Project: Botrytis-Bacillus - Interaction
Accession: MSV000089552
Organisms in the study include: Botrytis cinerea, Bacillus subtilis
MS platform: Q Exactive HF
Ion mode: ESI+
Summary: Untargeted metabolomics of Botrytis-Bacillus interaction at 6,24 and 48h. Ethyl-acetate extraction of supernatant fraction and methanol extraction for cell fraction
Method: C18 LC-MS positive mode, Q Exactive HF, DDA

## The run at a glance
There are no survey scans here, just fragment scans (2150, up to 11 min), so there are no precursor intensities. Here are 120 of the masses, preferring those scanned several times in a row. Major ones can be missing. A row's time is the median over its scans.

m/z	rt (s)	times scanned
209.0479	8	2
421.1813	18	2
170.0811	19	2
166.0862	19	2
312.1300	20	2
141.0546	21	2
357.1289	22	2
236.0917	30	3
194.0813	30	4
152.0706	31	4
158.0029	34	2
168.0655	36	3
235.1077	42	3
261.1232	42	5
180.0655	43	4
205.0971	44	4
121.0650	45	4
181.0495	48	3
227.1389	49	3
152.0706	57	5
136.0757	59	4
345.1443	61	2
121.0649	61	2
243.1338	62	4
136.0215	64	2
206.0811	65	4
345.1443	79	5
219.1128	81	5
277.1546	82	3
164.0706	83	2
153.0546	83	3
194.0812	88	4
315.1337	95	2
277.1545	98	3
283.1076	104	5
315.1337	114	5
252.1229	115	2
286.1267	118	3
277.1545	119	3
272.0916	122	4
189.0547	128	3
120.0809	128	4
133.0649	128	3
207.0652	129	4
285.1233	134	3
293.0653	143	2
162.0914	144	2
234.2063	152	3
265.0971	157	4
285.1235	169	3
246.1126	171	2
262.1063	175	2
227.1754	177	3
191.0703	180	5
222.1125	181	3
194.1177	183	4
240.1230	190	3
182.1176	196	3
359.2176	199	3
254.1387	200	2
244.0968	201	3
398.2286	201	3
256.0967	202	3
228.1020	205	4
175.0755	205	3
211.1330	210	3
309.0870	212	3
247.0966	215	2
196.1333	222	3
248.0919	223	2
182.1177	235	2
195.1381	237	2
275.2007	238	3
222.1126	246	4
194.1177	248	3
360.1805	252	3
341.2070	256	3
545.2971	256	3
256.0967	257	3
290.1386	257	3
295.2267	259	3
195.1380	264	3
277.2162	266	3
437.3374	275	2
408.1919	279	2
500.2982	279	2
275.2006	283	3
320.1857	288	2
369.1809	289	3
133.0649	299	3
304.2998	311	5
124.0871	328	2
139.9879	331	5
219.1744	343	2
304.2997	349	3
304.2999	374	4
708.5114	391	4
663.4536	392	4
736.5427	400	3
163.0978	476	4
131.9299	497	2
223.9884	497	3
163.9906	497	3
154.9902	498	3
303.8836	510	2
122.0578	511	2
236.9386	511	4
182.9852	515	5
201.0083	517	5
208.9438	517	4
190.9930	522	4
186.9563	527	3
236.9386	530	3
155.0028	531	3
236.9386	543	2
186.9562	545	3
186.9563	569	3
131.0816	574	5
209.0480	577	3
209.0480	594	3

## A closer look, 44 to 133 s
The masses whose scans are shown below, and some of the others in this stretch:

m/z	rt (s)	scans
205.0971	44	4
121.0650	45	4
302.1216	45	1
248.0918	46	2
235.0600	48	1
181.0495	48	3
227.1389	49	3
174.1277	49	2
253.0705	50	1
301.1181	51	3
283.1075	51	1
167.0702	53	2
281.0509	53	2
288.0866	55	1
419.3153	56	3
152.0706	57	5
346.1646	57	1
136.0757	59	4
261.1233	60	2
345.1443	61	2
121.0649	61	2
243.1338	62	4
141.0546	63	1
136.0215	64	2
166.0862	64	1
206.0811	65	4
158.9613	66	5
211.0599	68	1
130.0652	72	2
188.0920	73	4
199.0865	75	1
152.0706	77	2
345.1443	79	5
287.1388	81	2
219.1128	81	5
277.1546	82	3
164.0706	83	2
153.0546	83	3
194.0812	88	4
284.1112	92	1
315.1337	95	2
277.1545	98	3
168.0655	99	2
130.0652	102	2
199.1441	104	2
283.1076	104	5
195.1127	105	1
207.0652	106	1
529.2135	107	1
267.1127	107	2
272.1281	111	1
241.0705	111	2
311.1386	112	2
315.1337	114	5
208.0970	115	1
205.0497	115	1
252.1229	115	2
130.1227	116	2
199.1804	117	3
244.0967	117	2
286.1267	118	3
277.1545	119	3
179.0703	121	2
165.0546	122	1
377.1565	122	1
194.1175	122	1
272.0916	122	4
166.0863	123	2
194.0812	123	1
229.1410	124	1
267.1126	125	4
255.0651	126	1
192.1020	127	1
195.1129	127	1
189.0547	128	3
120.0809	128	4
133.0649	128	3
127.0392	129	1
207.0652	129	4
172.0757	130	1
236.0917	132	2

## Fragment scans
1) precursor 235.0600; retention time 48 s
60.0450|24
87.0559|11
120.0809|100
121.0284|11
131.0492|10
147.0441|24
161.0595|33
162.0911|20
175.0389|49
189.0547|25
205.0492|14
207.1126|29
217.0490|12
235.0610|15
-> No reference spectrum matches. No formula scored well. Neutral losses: CH2O to 205.0492, CH2O2 to 189.0547, C2H4O2 to 175.0389, C2H2O3 to 161.0595. Small ions: 121.0284 C7H5O2+, 87.0559 C3H7N2O+.

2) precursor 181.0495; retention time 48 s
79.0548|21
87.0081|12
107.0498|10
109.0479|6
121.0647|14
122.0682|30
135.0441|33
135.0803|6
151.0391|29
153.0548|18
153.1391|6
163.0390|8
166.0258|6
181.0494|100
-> Ion formula C9H9O4+; adduct and structure open. (p = 0.99).
Assigned peaks: 181.0494 = C9H9O4+ (precursor) | 166.0258 = C8H6O4+• | 163.0390 = C9H7O3+ (H2O lost) | 153.0548 = C8H9O3+ (CO lost) | 151.0391 = C8H7O3+ (CH2O lost) | 135.0441 = C8H7O2+ (CH2O2 lost) | 107.0498 = C7H7O+ (C2H2O3 lost) | 87.0081 = C3H3O3+ (C6H6O lost) | 79.0548 = C6H7+ (C3H2O4 lost)

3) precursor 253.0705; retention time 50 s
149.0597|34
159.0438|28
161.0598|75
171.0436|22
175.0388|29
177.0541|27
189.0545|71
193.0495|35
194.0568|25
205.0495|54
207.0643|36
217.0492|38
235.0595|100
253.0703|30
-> Ion C12H13O6+, likely [M+H]+ of C12H12O6; structure open. (p = 0.86).
Assigned peaks: 253.0703 = C12H13O6+ (precursor) | 217.0492 = C12H9O4+ (2 H2O lost) | 205.0495 = C11H9O4+ (CH4O2 lost) | 194.0568 = C10H10O4+• | 193.0495 = C10H9O4+ (C2H4O2 lost) | 189.0545 = C11H9O3+ (CH2O2 + H2O lost) | 177.0541 = C10H9O3+ (C2H4O3 lost) | 175.0388 = C10H7O3+ (C2H6O3 lost) | 171.0436 = C11H7O2+ | 161.0598 = C10H9O2+ (C2H4O4 lost) | 159.0438 = C10H7O2+ (C2H6O4 lost) | 149.0597 = C9H9O2+ (C3H4O4 lost)

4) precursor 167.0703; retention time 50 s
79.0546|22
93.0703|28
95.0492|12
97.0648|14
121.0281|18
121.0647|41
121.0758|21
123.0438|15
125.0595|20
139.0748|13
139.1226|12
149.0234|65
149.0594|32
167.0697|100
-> Ion formula C9H11O3+; adduct and structure open. (p = 1.00).
Assigned peaks: 167.0697 = C9H11O3+ (precursor) | 149.0594 = C9H9O2+ (H2O lost) | 139.0748 = C8H11O2+ (CO lost) | 125.0595 = C7H9O2+ (C2H2O lost) | 123.0438 = C7H7O2+ (C2H4O lost) | 121.0647 = C8H9O+ (CH2O2 lost) | 121.0281 = C7H5O2+ (C2H6O lost) | 97.0648 = C6H9O+ (C3H2O2 lost) | 95.0492 = C6H7O+ (C3H4O2 lost) | 93.0703 = C7H9+ (C2H2O3 lost) | 79.0546 = C6H7+ (C3H4O3 lost)

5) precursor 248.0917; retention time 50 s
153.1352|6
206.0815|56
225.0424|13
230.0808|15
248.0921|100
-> Ion C13H14NO4+, likely [M+H]+ of C13H13NO4; structure open. (p = 0.88).
Possible structures for C13H13NO4 [M+H]+ (probability): 1-(4-acetylphenyl)-5-oxopyrrolidine-3-carboxylic acid, CC(=O)c1ccc(N2CC(C(=O)O)CC2=O)cc1 (0.26) | methyl 6,7-dimethoxyquinoline-2-carboxylate, COC(=O)c1ccc2cc(OC)c(OC)cc2n1 (0.04) | not listed (0.70)
Assigned peaks: 248.0921 = C13H14NO4+ (precursor) | 230.0808 = C13H12NO3+ (H2O lost) | 206.0815 = C11H12NO3+ (C2H2O lost)

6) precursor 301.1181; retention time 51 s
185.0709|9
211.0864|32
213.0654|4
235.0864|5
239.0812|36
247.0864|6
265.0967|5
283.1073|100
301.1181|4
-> Ion formula C16H17N2O4+; adduct and structure open.

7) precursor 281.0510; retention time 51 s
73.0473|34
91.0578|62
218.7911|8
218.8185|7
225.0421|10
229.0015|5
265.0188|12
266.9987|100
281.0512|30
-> Likely siloxane background ion. (p = 0.95)

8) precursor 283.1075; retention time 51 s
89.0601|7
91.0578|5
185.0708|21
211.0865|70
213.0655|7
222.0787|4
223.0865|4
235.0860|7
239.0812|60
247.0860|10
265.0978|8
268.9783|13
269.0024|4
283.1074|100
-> Ion C16H15N2O3+, likely [M+H]+ of C16H14N2O3; structure open. (p = 0.86).
Assigned peaks: 283.1074 = C16H15N2O3+ (precursor) | 265.0978 = C16H13N2O2+ (H2O lost) | 239.0812 = C14H11N2O2+ (C2H4O lost) | 223.0865 = C14H11N2O+ (C2H4O2 lost) | 213.0655 = C12H9N2O2+ (C4H6O lost) | 211.0865 = C13H11N2O+ (C3H4O2 lost) | 185.0708 = C11H9N2O+ (C5H6O2 lost)

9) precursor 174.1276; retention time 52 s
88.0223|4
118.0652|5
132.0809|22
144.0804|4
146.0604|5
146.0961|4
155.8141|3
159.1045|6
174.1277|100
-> Tentatively 2,2,4-Trimethyl-1,2-dihydroquinoline, CC1=CC(C)(C)Nc2ccccc21 (C12H15N, [M+H]+). (p = 0.53).
Possible structures for C12H15N [M+H]+ (probability): 2,2,4-Trimethyl-1,2-dihydroquinoline, CC1=CC(C)(C)Nc2ccccc21 (0.53) | not listed (0.47)
Assigned peaks: 174.1277 = C12H16N+ (precursor) | 159.1045 = C11H13N+• | 146.0961 = C10H12N+ (C2H4 lost) | 144.0804 = C10H10N+ (C2H6 lost) | 132.0809 = C9H10N+ (C3H6 lost) | 118.0652 = C8H8N+ (C4H8 lost)

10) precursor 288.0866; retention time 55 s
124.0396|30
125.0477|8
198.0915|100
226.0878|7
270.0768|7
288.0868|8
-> Ion C15H14NO5+, likely [M+H]+ of C15H13NO5; structure open. (p = 0.88).
Assigned peaks: 288.0868 = C15H14NO5+ (precursor) | 270.0768 = C15H12NO4+ (H2O lost) | 198.0915 = C13H12NO+ (C2H2O4 lost) | 124.0396 = C6H6NO2+ (C9H8O3 lost)

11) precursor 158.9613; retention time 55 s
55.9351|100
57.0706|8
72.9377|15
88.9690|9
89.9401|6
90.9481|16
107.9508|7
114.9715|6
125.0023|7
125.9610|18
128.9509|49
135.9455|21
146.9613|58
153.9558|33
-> Likely salt cluster ion. (p = 0.80)

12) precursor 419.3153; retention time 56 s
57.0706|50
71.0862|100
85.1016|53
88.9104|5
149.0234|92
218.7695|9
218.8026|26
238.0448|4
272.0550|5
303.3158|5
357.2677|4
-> Ion C26H43O4+, likely [M+H]+ of C26H42O4; structure open. (p = 0.96).
Assigned peaks: 149.0234 = C8H5O3+ | 85.1016 = C6H13+ | 71.0862 = C5H11+ | 57.0706 = C4H9+

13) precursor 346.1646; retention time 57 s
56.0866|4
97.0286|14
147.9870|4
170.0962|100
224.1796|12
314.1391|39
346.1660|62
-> Tentative composition C19H24NO5+. (p = 0.53).
Assigned peaks: 346.1660 = C19H24NO5+ (precursor) | 314.1391 = C18H20NO4+ (CH4O lost) | 170.0962 = C12H12N+ (C7H12O5 lost) | 97.0286 = C5H5O2+

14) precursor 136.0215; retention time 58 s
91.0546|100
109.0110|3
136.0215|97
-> Tentative composition C7H6NS+.

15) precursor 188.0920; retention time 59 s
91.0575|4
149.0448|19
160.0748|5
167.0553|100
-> Likely siloxane background ion. (p = 0.95)

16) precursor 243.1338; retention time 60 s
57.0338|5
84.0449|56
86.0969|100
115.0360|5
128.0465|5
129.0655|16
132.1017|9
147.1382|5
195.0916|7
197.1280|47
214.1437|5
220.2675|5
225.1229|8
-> Ion C11H19N2O4+, likely [M+H]+ of C11H18N2O4; structure open. (p = 0.83).
Possible structures for C11H18N2O4 [M+H]+ (probability): 3-(5-butan-2-yl-3,6-dioxopiperazin-2-yl)propanoic acid, CCC(C)C1NC(=O)C(CCC(=O)O)NC1=O (0.07) | PyroglutamylIsoleucine, CCC(C)C(NC(=O)C1CCC(=O)N1)C(=O)O (0.06) | Pyroglutamylleucine, CC(C)CC(NC(=O)C1CCC(=O)N1)C(=O)O (0.05) | not listed (0.82)
Assigned peaks: 225.1229 = C11H17N2O3+ (H2O lost) | 197.1280 = C10H17N2O2+ (CH2O2 lost) | 147.1382 = C8H19O2+ (C3N2O2 lost) | 132.1017 = C6H14NO2+ (C5H5NO2 lost) | 129.0655 = C5H9N2O2+ (C6H10O2 lost) | 86.0969 = C5H12N+ (C6H7NO4 lost) | 84.0449 = C4H6NO+ (C7H13NO3 lost) | 57.0338 = C3H5O+ (C8H14N2O3 lost)

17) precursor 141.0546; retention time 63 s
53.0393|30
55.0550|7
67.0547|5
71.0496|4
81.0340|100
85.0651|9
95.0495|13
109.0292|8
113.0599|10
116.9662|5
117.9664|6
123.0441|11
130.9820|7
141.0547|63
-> Ion C7H9O3+, likely [M+H]+ of C7H8O3; structure open. (p = 0.73).
Possible structures for C7H8O3 [M+H]+ (probability): COCc1ccc(C=O)o1 (0.15) | 4-methoxycyclohex-4-ene-1,2-dione, COC1=CCC(=O)C(=O)C1 (0.04) | 4-methoxycyclohex-4-ene-1,3-dione, COC1=CCC(=O)CC1=O (0.03) | not listed (0.78)
Assigned peaks: 141.0547 = C7H9O3+ (precursor) | 123.0441 = C7H7O2+ (H2O lost) | 113.0599 = C6H9O2+ (CO lost) | 109.0292 = C6H5O2+ (CH4O lost) | 95.0495 = C6H7O+ (CH2O2 lost) | 85.0651 = C5H9O+ (C2O2 lost) | 81.0340 = C5H5O+ (C2H4O2 lost) | 71.0496 = C4H7O+ (C3H2O2 lost) | 67.0547 = C5H7+ (C2H2O3 lost) | 55.0550 = C4H7+ (C3H2O3 lost) | 53.0393 = C4H5+ (C3H4O3 lost)

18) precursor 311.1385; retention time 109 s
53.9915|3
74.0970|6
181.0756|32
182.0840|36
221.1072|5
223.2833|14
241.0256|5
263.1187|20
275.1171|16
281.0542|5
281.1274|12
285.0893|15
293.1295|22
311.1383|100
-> Ion formula C18H19N2O3+; adduct and structure open. (p = 0.99).
Assigned peaks: 311.1383 = C18H19N2O3+ (precursor) | 293.1295 = C18H17N2O2+ (H2O lost) | 263.1187 = C17H15N2O+ (CH4O2 lost) | 221.1072 = C15H13N2+ (C3H6O3 lost) | 182.0840 = C12H10N2+• | 181.0756 = C12H9N2+ (C6H10O3 lost) | 74.0970 = C4H12N+

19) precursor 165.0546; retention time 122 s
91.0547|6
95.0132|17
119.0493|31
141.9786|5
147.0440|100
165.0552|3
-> Ion formula C9H9O3+; adduct and structure open. (p = 1.00).
Assigned peaks: 165.0552 = C9H9O3+ (precursor) | 147.0440 = C9H7O2+ (H2O lost) | 119.0493 = C8H7O+ (CH2O2 lost) | 95.0132 = C5H3O2+ (C4H6O lost) | 91.0547 = C7H7+ (C2H2O3 lost)

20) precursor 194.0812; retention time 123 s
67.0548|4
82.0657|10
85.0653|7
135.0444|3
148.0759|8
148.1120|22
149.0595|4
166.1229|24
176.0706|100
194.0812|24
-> Ion C10H12NO3+, likely [M+H]+ of C10H11NO3; structure open. (p = 0.85).
Assigned peaks: 194.0812 = C10H12NO3+ (precursor) | 176.0706 = C10H10NO2+ (H2O lost) | 148.0759 = C9H10NO+ (CH2O2 lost) | 85.0653 = C5H9O+ (C5H3NO2 lost) | 82.0657 = C5H8N+ (C5H4O3 lost) | 67.0548 = C5H7+ (C5H5NO3 lost)

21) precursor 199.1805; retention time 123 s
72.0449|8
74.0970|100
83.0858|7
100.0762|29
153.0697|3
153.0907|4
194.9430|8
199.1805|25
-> Ion C11H23N2O+, likely [M+H]+ of C11H22N2O; structure open. (p = 0.94).
Possible structures for C11H22N2O [M+H]+ (probability): 3-cyclohexyl-1,1-diethylurea, CCN(CC)C(=O)NC1CCCCC1 (0.20) | not listed (0.80)
Assigned peaks: 199.1805 = C11H23N2O+ (precursor) | 100.0762 = C5H10NO+ (C6H13N lost) | 83.0858 = C6H11+ (C5H12N2O lost) | 74.0970 = C4H12N+ (C7H11NO lost) | 72.0449 = C3H6NO+ (C8H17N lost)

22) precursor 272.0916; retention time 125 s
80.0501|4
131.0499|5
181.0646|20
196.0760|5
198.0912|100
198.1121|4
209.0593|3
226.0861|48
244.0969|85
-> Ion formula C15H14NO4+; adduct and structure open. (p = 0.99).
Possible structures for C15H13NO4 [M+H]+ (probability): O=Cc1ccc2n1C(Cc1ccc(O)cc1)C(=O)OC2 (0.10) | not listed (0.90)
Assigned peaks: 244.0969 = C14H14NO3+ (CO lost) | 226.0861 = C14H12NO2+ (CH2O2 lost) | 198.0912 = C13H12NO+ (C2H2O3 lost) | 196.0760 = C13H10NO+ (C2H4O3 lost) | 181.0646 = C13H9O+ (C2H5NO3 lost) | 131.0499 = C9H7O+ (C6H7NO3 lost) | 80.0501 = C5H6N+ (C10H8O4 lost)

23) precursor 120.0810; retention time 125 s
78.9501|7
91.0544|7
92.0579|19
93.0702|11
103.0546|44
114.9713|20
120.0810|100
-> Ion formula C8H10N+; adduct and structure open. (p = 1.00).
Assigned peaks: 120.0810 = C8H10N+ (precursor) | 103.0546 = C8H7+ (NH3 lost) | 93.0702 = C7H9+ (HCN lost) | 91.0544 = C7H7+ (CH3N lost)

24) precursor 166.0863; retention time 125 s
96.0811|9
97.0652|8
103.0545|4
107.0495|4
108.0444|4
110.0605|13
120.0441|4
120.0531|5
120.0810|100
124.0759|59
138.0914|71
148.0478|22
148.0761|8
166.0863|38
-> Ion formula C9H12NO2+; adduct and structure open. (p = 1.00).
Assigned peaks: 166.0863 = C9H12NO2+ (precursor) | 148.0761 = C9H10NO+ (H2O lost) | 138.0914 = C8H12NO+ (CO lost) | 124.0759 = C7H10NO+ (C2H2O lost) | 120.0810 = C8H10N+ (CH2O2 lost) | 120.0441 = C7H6NO+ (C2H6O lost) | 110.0605 = C6H8NO+ (C3H4O lost) | 108.0444 = C6H6NO+ (C3H6O lost) | 103.0545 = C8H7+ (CH5NO2 lost) | 97.0652 = C6H9O+ (C3H3NO lost) | 96.0811 = C6H10N+ (C3H2O2 lost)

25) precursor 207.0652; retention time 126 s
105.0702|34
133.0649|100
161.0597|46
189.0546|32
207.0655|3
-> Ion formula C11H11O4+; adduct and structure open. (p = 1.00).
Assigned peaks: 207.0655 = C11H11O4+ (precursor) | 189.0546 = C11H9O3+ (H2O lost) | 161.0597 = C10H9O2+ (CH2O2 lost) | 133.0649 = C9H9O+ (C2H2O3 lost) | 105.0702 = C8H9+ (C3H2O4 lost)

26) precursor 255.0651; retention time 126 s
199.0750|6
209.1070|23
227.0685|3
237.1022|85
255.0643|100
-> Tentative composition C15H11O4+.

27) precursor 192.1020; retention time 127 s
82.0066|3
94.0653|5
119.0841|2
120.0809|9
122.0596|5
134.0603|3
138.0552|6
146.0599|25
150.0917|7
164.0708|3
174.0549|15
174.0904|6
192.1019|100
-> Ion formula C11H14NO2+; adduct and structure open. (p = 0.98).
Assigned peaks: 192.1019 = C11H14NO2+ (precursor) | 164.0708 = C9H10NO2+ (C2H4 lost) | 150.0917 = C9H12NO+ (C2H2O lost) | 146.0599 = C9H8NO+ (C2H6O lost) | 138.0552 = C7H8NO2+ (C4H6 lost) | 134.0603 = C8H8NO+ (C3H6O lost) | 122.0596 = C7H8NO+ (C4H6O lost) | 120.0809 = C8H10N+ (C3H4O2 lost) | 94.0653 = C6H8N+ (C5H6O2 lost)

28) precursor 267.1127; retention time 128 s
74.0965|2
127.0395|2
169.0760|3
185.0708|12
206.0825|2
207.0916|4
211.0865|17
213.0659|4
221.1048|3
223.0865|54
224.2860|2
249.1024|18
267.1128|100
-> Ion C16H15N2O2+, likely [M+H]+ of C16H14N2O2; structure open. (p = 0.97).
Possible structures for C16H14N2O2 [M+H]+ (probability): O=CCCCC(=O)c1nccc2c1[nH]c1ccccc12 (in silico) (0.11) | CC(=O)CCC(=O)c1nccc2c1[nH]c1ccccc12 (in silico) (0.05) | not listed (0.84)
Assigned peaks: 267.1128 = C16H15N2O2+ (precursor) | 249.1024 = C16H13N2O+ (H2O lost) | 223.0865 = C14H11N2O+ (C2H4O lost) | 213.0659 = C12H9N2O2+ (C4H6 lost) | 211.0865 = C13H11N2O+ (C3H4O lost) | 207.0916 = C14H11N2+ (C2H4O2 lost) | 185.0708 = C11H9N2O+ (C5H6O lost) | 169.0760 = C11H9N2+ (C5H6O2 lost)

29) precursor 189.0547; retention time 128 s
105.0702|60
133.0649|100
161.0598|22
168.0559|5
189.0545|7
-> Ion formula C11H9O3+; adduct and structure open. (p = 1.00).
Assigned peaks: 189.0545 = C11H9O3+ (precursor) | 161.0598 = C10H9O2+ (CO lost) | 133.0649 = C9H9O+ (C2O2 lost) | 105.0702 = C8H9+ (C3O3 lost)

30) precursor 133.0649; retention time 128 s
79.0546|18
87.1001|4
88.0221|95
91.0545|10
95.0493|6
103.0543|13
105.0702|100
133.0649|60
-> Ion formula C9H9O+; adduct and structure open. (p = 1.00).
Assigned peaks: 133.0649 = C9H9O+ (precursor) | 105.0702 = C8H9+ (CO lost) | 103.0543 = C8H7+ (CH2O lost) | 95.0493 = C6H7O+ (C3H2 lost) | 91.0545 = C7H7+ (C2H2O lost) | 79.0546 = C6H7+ (C3H2O lost)

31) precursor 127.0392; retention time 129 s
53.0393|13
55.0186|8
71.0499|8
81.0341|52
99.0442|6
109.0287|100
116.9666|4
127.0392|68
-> Ion formula C6H7O3+; adduct and structure open. (p = 1.00).
Assigned peaks: 127.0392 = C6H7O3+ (precursor) | 109.0287 = C6H5O2+ (H2O lost) | 99.0442 = C5H7O2+ (CO lost) | 81.0341 = C5H5O+ (CH2O2 lost) | 71.0499 = C4H7O+ (C2O2 lost) | 55.0186 = C3H3O+ (C3H4O2 lost) | 53.0393 = C4H5+ (C2H2O3 lost)

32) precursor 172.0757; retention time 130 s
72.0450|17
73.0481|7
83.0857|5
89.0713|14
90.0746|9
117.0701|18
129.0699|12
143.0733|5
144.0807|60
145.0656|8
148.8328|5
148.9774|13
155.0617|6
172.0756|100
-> Ion formula C11H10NO+; adduct and structure open. (p = 1.00).
Possible structures for C11H11NO2 [M+H-H2O]+ (probability): Phensuximide, CN1C(=O)CC(c2ccccc2)C1=O (0.10) | not listed (0.90)
Assigned peaks: 172.0756 = C11H10NO+ (precursor) | 145.0656 = C10H9O+ (HCN lost) | 144.0807 = C10H10N+ (CO lost) | 129.0699 = C10H9+ (HNCO lost) | 117.0701 = C9H9+ (C2HNO lost) | 72.0450 = C3H6NO+ (C8H4 lost)

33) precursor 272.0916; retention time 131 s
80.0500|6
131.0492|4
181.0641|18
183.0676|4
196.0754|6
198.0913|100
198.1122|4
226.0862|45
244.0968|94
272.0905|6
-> Ion formula C15H14NO4+; adduct and structure open. (p = 0.99).
Possible structures for C15H13NO4 [M+H]+ (probability): O=Cc1ccc2n1C(Cc1ccc(O)cc1)C(=O)OC2 (0.10) | not listed (0.90)
Assigned peaks: 272.0905 = C15H14NO4+ (precursor) | 244.0968 = C14H14NO3+ (CO lost) | 226.0862 = C14H12NO2+ (CH2O2 lost) | 198.0913 = C13H12NO+ (C2H2O3 lost) | 196.0754 = C13H10NO+ (C2H4O3 lost) | 131.0492 = C9H7O+ (C6H7NO3 lost) | 80.0500 = C5H6N+ (C10H8O4 lost)

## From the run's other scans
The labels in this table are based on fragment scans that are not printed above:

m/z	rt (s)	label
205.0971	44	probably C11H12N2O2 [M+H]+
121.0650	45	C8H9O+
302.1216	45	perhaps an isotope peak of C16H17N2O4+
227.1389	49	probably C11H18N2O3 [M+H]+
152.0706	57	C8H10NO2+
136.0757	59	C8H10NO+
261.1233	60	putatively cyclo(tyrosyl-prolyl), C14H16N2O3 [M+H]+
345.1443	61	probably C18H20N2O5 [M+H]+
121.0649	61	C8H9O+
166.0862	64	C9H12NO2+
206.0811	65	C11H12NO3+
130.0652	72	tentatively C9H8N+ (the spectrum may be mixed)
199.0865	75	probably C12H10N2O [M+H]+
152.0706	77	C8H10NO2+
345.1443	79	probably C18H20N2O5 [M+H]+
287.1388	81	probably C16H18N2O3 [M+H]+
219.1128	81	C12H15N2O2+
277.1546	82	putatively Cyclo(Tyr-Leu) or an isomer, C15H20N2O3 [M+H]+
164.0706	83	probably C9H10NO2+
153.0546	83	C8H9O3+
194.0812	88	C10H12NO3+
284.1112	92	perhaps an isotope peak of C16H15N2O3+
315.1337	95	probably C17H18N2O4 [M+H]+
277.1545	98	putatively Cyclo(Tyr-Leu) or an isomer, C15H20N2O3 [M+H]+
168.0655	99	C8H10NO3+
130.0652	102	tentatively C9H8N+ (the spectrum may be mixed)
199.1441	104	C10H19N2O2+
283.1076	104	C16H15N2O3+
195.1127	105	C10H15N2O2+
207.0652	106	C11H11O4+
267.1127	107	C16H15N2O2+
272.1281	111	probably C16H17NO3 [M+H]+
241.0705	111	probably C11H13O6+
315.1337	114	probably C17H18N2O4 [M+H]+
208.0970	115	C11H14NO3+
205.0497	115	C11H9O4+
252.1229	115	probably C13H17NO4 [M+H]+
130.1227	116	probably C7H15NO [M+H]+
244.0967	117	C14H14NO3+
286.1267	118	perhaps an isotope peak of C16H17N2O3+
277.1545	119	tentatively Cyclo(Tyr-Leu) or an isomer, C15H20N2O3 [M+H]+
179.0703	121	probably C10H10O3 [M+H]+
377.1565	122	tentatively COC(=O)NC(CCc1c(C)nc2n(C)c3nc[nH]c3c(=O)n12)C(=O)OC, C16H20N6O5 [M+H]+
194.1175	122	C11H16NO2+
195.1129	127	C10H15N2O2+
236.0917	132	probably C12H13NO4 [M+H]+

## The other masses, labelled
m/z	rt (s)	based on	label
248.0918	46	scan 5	probably C13H13NO4 [M+H]+
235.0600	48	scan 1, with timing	probably [M+H-H2O]+ of the molecule that gives 253.0705 (C12H12O6)
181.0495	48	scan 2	C9H9O4+
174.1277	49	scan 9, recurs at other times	tentatively 2,2,4-Trimethyl-1,2-dihydroquinoline, C12H15N [M+H]+, usually a lab contaminant (perhaps background, or a peak's tail)
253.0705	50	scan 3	probably C12H12O6 [M+H]+
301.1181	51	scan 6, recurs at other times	probably C16H17N2O4+ (perhaps background, or a peak's tail)
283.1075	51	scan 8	probably C16H14N2O3 [M+H]+
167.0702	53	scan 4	C9H11O3+
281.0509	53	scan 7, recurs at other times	probably a siloxane background ion (perhaps background, or a peak's tail)
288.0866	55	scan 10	probably C15H13NO5 [M+H]+
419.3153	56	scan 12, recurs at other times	probably C26H42O4 [M+H]+ (perhaps background, or a peak's tail)
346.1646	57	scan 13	tentatively C19H24NO5+
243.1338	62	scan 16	probably C11H18N2O4 [M+H]+
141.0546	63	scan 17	probably C7H8O3 [M+H]+
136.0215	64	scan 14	tentatively C7H6NS+
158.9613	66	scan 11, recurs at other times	probably a salt cluster ion (perhaps background, or a peak's tail)
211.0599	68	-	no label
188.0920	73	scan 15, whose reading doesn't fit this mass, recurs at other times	no label (perhaps background, or a peak's tail)
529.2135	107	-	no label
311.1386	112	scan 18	C18H19N2O3+
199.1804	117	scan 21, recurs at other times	probably C11H22N2O [M+H]+ (perhaps background, or a peak's tail)
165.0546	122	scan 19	C9H9O3+
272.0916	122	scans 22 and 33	C15H14NO4+
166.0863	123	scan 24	C9H12NO2+
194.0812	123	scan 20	probably C10H11NO3 [M+H]+
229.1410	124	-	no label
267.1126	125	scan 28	probably C16H14N2O2 [M+H]+
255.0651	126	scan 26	tentatively C15H11O4+
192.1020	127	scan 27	C11H14NO2+
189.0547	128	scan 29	C11H9O3+
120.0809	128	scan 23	C8H10N+
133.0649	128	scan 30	C9H9O+
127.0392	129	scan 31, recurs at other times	C6H7O3+ (perhaps background, or a peak's tail)
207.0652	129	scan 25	C11H11O4+
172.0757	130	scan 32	C11H10NO+

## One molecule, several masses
- At 50 s, 2 masses probably come from one molecule, C12H12O6: 253.0705 [M+H]+ and 235.0600 [M+H-H2O]+.